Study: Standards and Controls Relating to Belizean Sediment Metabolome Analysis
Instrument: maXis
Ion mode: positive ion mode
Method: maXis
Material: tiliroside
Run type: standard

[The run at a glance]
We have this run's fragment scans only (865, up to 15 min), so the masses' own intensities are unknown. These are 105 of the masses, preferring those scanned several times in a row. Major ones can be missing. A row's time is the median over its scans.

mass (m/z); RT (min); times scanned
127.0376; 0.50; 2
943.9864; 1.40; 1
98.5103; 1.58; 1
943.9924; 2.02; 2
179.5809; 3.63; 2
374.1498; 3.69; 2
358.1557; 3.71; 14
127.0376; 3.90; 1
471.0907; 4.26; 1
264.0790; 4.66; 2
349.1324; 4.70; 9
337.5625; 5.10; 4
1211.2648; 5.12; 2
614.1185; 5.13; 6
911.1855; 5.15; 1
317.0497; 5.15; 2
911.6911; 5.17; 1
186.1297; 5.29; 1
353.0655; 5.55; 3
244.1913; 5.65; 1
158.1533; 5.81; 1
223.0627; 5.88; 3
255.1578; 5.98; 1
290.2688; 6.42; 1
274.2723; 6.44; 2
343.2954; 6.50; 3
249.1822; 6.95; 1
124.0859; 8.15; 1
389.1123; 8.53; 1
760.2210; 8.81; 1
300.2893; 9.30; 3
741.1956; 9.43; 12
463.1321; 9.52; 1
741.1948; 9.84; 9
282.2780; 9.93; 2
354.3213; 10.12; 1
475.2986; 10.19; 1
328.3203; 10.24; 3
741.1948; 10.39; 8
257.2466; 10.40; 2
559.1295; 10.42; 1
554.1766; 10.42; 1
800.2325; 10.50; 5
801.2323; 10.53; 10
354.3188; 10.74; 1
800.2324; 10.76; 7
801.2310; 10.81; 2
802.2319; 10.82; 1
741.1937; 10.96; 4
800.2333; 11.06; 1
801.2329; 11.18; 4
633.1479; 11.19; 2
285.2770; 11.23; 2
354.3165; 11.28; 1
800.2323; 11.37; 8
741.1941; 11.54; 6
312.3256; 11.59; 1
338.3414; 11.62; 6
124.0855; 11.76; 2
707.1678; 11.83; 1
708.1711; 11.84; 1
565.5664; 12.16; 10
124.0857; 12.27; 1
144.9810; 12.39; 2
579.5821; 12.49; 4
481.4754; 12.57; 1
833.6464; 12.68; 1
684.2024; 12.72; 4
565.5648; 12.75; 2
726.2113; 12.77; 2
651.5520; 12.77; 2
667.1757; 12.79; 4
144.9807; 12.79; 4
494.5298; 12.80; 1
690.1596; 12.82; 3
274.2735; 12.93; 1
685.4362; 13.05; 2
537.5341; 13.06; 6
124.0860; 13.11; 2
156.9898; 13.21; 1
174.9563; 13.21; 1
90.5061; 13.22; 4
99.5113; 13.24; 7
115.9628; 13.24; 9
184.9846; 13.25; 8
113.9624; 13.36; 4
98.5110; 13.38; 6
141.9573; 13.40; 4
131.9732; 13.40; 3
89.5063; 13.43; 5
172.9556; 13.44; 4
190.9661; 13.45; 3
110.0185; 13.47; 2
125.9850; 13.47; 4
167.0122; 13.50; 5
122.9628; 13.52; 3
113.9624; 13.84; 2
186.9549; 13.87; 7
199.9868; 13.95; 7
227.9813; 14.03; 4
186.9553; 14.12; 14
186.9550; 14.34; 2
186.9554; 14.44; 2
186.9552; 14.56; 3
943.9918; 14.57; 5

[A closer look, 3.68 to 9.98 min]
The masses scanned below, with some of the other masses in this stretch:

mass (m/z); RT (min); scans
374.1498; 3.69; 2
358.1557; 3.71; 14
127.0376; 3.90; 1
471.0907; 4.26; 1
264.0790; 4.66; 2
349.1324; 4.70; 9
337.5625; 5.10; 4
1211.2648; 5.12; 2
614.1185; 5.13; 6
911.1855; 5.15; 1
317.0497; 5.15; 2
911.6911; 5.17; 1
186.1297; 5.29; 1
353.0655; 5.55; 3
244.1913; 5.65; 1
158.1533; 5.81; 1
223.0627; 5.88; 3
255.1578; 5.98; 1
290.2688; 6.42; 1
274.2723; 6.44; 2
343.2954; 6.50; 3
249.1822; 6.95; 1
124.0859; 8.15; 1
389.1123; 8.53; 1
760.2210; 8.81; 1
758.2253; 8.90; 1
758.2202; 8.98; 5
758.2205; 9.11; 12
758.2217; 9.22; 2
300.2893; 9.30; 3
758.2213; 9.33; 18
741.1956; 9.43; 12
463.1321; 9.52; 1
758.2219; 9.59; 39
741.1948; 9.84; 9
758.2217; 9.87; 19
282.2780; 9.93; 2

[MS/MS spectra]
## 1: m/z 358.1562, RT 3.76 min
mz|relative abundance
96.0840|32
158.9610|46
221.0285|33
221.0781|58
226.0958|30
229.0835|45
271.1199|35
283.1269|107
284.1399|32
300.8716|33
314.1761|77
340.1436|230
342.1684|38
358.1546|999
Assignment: [M+H]+ of C19H20FN3O3; best candidate, uncertain: Danofloxacin, CN1CC2CC1CN2c1cc2c(cc1F)c(=O)c(C(=O)O)cn2C1CC1.

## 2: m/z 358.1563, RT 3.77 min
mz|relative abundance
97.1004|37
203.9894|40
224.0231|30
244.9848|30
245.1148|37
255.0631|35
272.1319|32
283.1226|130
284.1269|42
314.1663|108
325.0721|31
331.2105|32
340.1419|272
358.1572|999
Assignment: Precursor loses CO2 to 314.1663, C2H5NO2 to 283.1226.

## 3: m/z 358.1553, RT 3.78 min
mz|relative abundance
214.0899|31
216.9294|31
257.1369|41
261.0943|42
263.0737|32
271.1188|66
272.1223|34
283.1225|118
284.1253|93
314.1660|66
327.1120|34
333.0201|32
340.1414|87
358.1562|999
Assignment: Precursor loses CH5N to 327.1120, C2H5NO2 to 283.1225.

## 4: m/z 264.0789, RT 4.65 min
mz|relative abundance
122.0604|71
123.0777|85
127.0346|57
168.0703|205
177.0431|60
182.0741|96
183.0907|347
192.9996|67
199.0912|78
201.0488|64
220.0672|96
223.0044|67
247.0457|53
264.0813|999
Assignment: Candidate ion formulas, none certain: C12H14N3O2S+ 0.29.

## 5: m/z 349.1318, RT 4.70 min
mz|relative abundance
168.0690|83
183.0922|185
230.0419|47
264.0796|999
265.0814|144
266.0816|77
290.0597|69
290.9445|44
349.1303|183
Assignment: Likely Torasemide, Cc1cccc(Nc2ccncc2S(=O)(=O)NC(=O)NC(C)C)c1 (C16H20N4O3S, [M+H]+). Estimated probability 0.88. Likely class: Pyridines and derivatives. This scan alone may not settle the call.
Peak assignments:
  349.1303: C16H21N4O3S+ (precursor)
  264.0796: C14H16O3S+•
Chance of each structure for C16H20N4O3S [M+H]+:
  0.88 Torasemide, Cc1cccc(Nc2ccncc2S(=O)(=O)NC(=O)NC(C)C)c1
  0.12 something else

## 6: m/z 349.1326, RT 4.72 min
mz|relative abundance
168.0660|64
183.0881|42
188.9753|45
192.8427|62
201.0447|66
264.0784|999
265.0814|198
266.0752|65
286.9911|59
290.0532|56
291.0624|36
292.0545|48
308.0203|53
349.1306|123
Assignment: C16H20N4O3S, seen as [M+H]+; assigned to Torasemide, Cc1cccc(Nc2ccncc2S(=O)(=O)NC(=O)NC(C)C)c1. This scan alone may not settle the call. Estimated probability 0.93.
Peak assignments:
  349.1306: C16H21N4O3S+ (precursor)
  264.0784: C12H14N3O2S+ from *NS(=O)(=O)c1cnccc1Nc1cccc(C)c1
Chance of each structure for C16H20N4O3S [M+H]+:
  0.93 Torasemide, Cc1cccc(Nc2ccncc2S(=O)(=O)NC(=O)NC(C)C)c1
  0.07 something else

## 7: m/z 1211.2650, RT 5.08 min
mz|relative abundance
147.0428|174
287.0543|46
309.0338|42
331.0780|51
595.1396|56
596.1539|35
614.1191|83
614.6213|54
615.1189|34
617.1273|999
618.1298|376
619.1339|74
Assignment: The ion is C60H52NaO26+. Some main peaks are unassigned, so the spectrum may be mixed.

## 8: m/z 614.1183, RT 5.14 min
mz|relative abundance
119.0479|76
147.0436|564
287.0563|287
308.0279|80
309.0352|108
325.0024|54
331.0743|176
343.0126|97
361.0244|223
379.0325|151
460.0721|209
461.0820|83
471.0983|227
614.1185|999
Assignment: Candidate ion formulas, none certain: C25H28NO15S+ 0.21; C22H32NO15S2+ 0.09.

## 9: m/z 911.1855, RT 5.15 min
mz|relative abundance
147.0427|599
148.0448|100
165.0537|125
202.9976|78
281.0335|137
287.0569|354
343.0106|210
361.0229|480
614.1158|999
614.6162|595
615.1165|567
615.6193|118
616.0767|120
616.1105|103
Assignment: Tentative composition C42H39O23+.

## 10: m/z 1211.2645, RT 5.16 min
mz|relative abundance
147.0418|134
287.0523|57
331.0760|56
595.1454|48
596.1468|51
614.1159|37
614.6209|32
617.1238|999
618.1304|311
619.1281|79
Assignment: The ion is C60H52NaO26+. Some main peaks are unassigned, so the spectrum may be mixed.

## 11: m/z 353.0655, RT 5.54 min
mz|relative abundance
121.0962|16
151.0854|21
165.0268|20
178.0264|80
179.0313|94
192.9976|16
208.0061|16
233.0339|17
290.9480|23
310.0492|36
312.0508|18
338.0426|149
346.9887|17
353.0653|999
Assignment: Not annotated.

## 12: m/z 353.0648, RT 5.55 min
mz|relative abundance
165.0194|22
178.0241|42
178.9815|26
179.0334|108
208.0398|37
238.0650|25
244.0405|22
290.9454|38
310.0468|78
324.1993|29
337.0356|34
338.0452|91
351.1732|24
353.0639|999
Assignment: [M+H]+ of C19H12O7; a weak lead is Daphnoretin, COc1cc2cc(Oc3ccc4ccc(=O)oc4c3)c(=O)oc2cc1O or something close to it.

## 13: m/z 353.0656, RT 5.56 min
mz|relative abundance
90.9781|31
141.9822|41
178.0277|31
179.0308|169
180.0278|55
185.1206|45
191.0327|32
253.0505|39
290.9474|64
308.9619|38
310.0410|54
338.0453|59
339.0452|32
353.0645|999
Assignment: The ion is C19H13O7+. This scan alone may not settle the call.

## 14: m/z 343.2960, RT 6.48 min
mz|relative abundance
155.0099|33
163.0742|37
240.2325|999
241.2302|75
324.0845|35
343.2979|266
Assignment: Tentative composition C19H39N2O3+. This scan alone may not settle the call.

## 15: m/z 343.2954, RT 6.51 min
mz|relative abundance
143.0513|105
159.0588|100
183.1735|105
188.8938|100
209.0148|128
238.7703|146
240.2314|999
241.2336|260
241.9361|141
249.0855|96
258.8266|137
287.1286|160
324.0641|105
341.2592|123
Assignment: Tentative composition C19H39N2O3+. Some main peaks are unassigned, so the spectrum may be mixed.

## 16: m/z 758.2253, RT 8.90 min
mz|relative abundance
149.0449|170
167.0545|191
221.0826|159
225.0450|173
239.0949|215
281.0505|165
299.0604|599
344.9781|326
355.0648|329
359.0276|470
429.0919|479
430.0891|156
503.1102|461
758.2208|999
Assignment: No annotation.

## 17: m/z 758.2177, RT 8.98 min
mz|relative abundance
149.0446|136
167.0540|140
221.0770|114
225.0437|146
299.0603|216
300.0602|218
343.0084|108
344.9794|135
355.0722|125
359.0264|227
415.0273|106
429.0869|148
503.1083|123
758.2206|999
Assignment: Likely siloxane background ion. This scan alone may not settle the call. Estimated probability 0.93.

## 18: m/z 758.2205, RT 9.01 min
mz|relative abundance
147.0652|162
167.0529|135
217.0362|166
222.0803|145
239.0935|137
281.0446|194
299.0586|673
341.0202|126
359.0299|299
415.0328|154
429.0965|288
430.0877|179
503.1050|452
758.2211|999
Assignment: Likely siloxane background ion. This scan alone may not settle the call. Estimated probability 0.93.

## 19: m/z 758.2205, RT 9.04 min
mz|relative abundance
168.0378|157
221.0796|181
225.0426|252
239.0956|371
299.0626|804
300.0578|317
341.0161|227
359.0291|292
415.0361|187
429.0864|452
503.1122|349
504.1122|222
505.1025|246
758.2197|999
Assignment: Likely siloxane background ion. This scan alone may not settle the call. Estimated probability 0.93.

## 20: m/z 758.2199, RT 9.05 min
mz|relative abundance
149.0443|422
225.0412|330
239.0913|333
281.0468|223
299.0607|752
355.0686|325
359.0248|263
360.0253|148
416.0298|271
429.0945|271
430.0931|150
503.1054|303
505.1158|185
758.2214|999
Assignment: Likely siloxane background ion. Estimated probability 0.95.

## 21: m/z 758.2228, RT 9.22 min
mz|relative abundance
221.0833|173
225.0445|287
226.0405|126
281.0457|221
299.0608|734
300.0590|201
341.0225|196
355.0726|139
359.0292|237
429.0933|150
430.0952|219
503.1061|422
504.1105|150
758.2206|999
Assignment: Likely siloxane background ion. This scan alone may not settle the call. Estimated probability 0.93.

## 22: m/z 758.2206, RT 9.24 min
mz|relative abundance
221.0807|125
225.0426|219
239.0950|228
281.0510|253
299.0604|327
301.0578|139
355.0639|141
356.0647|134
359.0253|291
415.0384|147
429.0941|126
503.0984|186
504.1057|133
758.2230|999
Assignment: No confident match or formula.

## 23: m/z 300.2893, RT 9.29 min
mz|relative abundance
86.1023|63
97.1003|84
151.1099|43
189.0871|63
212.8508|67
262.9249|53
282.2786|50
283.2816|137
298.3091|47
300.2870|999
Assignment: The ion is C18H38NO2+.

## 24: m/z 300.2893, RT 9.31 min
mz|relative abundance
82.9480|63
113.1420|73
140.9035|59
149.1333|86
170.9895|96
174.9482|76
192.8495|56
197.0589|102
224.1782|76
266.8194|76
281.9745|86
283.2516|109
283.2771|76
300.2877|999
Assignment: Tentative composition C18H38NO2+.

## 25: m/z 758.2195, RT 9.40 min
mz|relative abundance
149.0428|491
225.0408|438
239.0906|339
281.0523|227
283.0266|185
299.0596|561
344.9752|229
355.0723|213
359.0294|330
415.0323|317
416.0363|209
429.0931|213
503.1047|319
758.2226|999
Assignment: No annotation.

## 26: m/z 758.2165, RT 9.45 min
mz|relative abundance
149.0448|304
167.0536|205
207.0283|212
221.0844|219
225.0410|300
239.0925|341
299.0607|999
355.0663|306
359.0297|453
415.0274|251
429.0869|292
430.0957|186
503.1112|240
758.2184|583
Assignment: Likely siloxane background ion. Estimated probability 0.95.

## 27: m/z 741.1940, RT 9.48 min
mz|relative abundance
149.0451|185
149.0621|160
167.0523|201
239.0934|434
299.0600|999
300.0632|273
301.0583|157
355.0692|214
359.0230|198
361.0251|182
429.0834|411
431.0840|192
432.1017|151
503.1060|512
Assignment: Likely siloxane background ion. Estimated probability 0.95.

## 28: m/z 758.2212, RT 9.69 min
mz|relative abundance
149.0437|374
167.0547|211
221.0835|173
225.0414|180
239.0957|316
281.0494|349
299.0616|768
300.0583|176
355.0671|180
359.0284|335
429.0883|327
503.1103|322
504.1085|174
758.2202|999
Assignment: No confident match or formula.

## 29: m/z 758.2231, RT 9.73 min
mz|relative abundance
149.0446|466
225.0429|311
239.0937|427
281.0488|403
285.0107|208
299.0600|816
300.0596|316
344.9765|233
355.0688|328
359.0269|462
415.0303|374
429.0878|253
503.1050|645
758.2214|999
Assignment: No annotation.

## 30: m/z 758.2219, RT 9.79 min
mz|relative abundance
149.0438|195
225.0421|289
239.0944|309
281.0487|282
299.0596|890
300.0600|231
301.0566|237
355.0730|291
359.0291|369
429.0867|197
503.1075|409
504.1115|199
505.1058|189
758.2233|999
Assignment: No annotation.

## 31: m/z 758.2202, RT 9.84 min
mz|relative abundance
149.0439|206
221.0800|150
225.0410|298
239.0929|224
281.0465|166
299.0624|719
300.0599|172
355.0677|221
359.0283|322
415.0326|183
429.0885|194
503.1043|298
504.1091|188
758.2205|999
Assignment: Likely siloxane background ion. Estimated probability 0.95.

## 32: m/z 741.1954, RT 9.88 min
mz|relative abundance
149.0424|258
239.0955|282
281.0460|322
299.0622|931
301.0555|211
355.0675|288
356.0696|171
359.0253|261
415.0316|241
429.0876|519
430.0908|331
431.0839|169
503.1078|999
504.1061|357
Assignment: Likely siloxane background ion. Estimated probability 0.95.

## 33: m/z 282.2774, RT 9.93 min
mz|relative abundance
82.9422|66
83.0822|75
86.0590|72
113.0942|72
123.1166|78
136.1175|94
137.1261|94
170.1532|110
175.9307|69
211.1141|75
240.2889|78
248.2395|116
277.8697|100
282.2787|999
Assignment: Tentative composition C18H36NO+. This scan alone may not settle the call.

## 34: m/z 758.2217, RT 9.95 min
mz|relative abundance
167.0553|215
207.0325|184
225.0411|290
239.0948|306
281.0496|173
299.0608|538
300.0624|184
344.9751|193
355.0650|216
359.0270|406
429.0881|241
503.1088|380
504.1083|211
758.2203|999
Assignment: No confident match or formula.

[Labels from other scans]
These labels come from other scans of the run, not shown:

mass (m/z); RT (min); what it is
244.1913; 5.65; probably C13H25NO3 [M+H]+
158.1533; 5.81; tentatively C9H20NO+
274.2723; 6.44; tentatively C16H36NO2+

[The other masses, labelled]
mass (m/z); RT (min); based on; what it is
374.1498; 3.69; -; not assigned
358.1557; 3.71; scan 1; tentatively Danofloxacin, C19H20FN3O3 [M+H]+
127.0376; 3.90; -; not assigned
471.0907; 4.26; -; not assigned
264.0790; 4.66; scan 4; not assigned
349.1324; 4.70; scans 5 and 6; likely Torasemide, C16H20N4O3S [M+H]+
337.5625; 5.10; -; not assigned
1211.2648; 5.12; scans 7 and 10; probably C60H52NaO26+ (the spectrum may be mixed)
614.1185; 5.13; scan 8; not assigned
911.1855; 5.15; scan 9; tentatively C42H39O23+
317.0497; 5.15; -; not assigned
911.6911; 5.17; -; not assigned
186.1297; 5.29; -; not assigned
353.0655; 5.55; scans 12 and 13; tentatively Daphnoretin or an isomer, C19H12O7 [M+H]+
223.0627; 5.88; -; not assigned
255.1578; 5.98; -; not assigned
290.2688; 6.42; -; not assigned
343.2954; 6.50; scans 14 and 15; tentatively C19H39N2O3+
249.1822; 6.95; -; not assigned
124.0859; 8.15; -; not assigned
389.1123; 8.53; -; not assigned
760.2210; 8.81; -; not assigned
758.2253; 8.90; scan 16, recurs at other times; not assigned (perhaps background, or a peak's tail)
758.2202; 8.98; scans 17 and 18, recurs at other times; probably a siloxane background ion (perhaps background, or a peak's tail)
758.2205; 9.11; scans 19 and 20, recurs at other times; probably a siloxane background ion (perhaps background, or a peak's tail)
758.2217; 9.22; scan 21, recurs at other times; probably a siloxane background ion (perhaps background, or a peak's tail)
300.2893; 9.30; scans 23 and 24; probably C18H38NO2+
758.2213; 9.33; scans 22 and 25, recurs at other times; not assigned (perhaps background, or a peak's tail)
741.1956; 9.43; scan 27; probably a siloxane background ion
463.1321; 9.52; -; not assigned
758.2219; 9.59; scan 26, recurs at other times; probably a siloxane background ion (perhaps background, or a peak's tail)
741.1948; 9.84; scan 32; probably a siloxane background ion
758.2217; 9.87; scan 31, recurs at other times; probably a siloxane background ion (perhaps background, or a peak's tail)
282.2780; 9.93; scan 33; tentatively C18H36NO+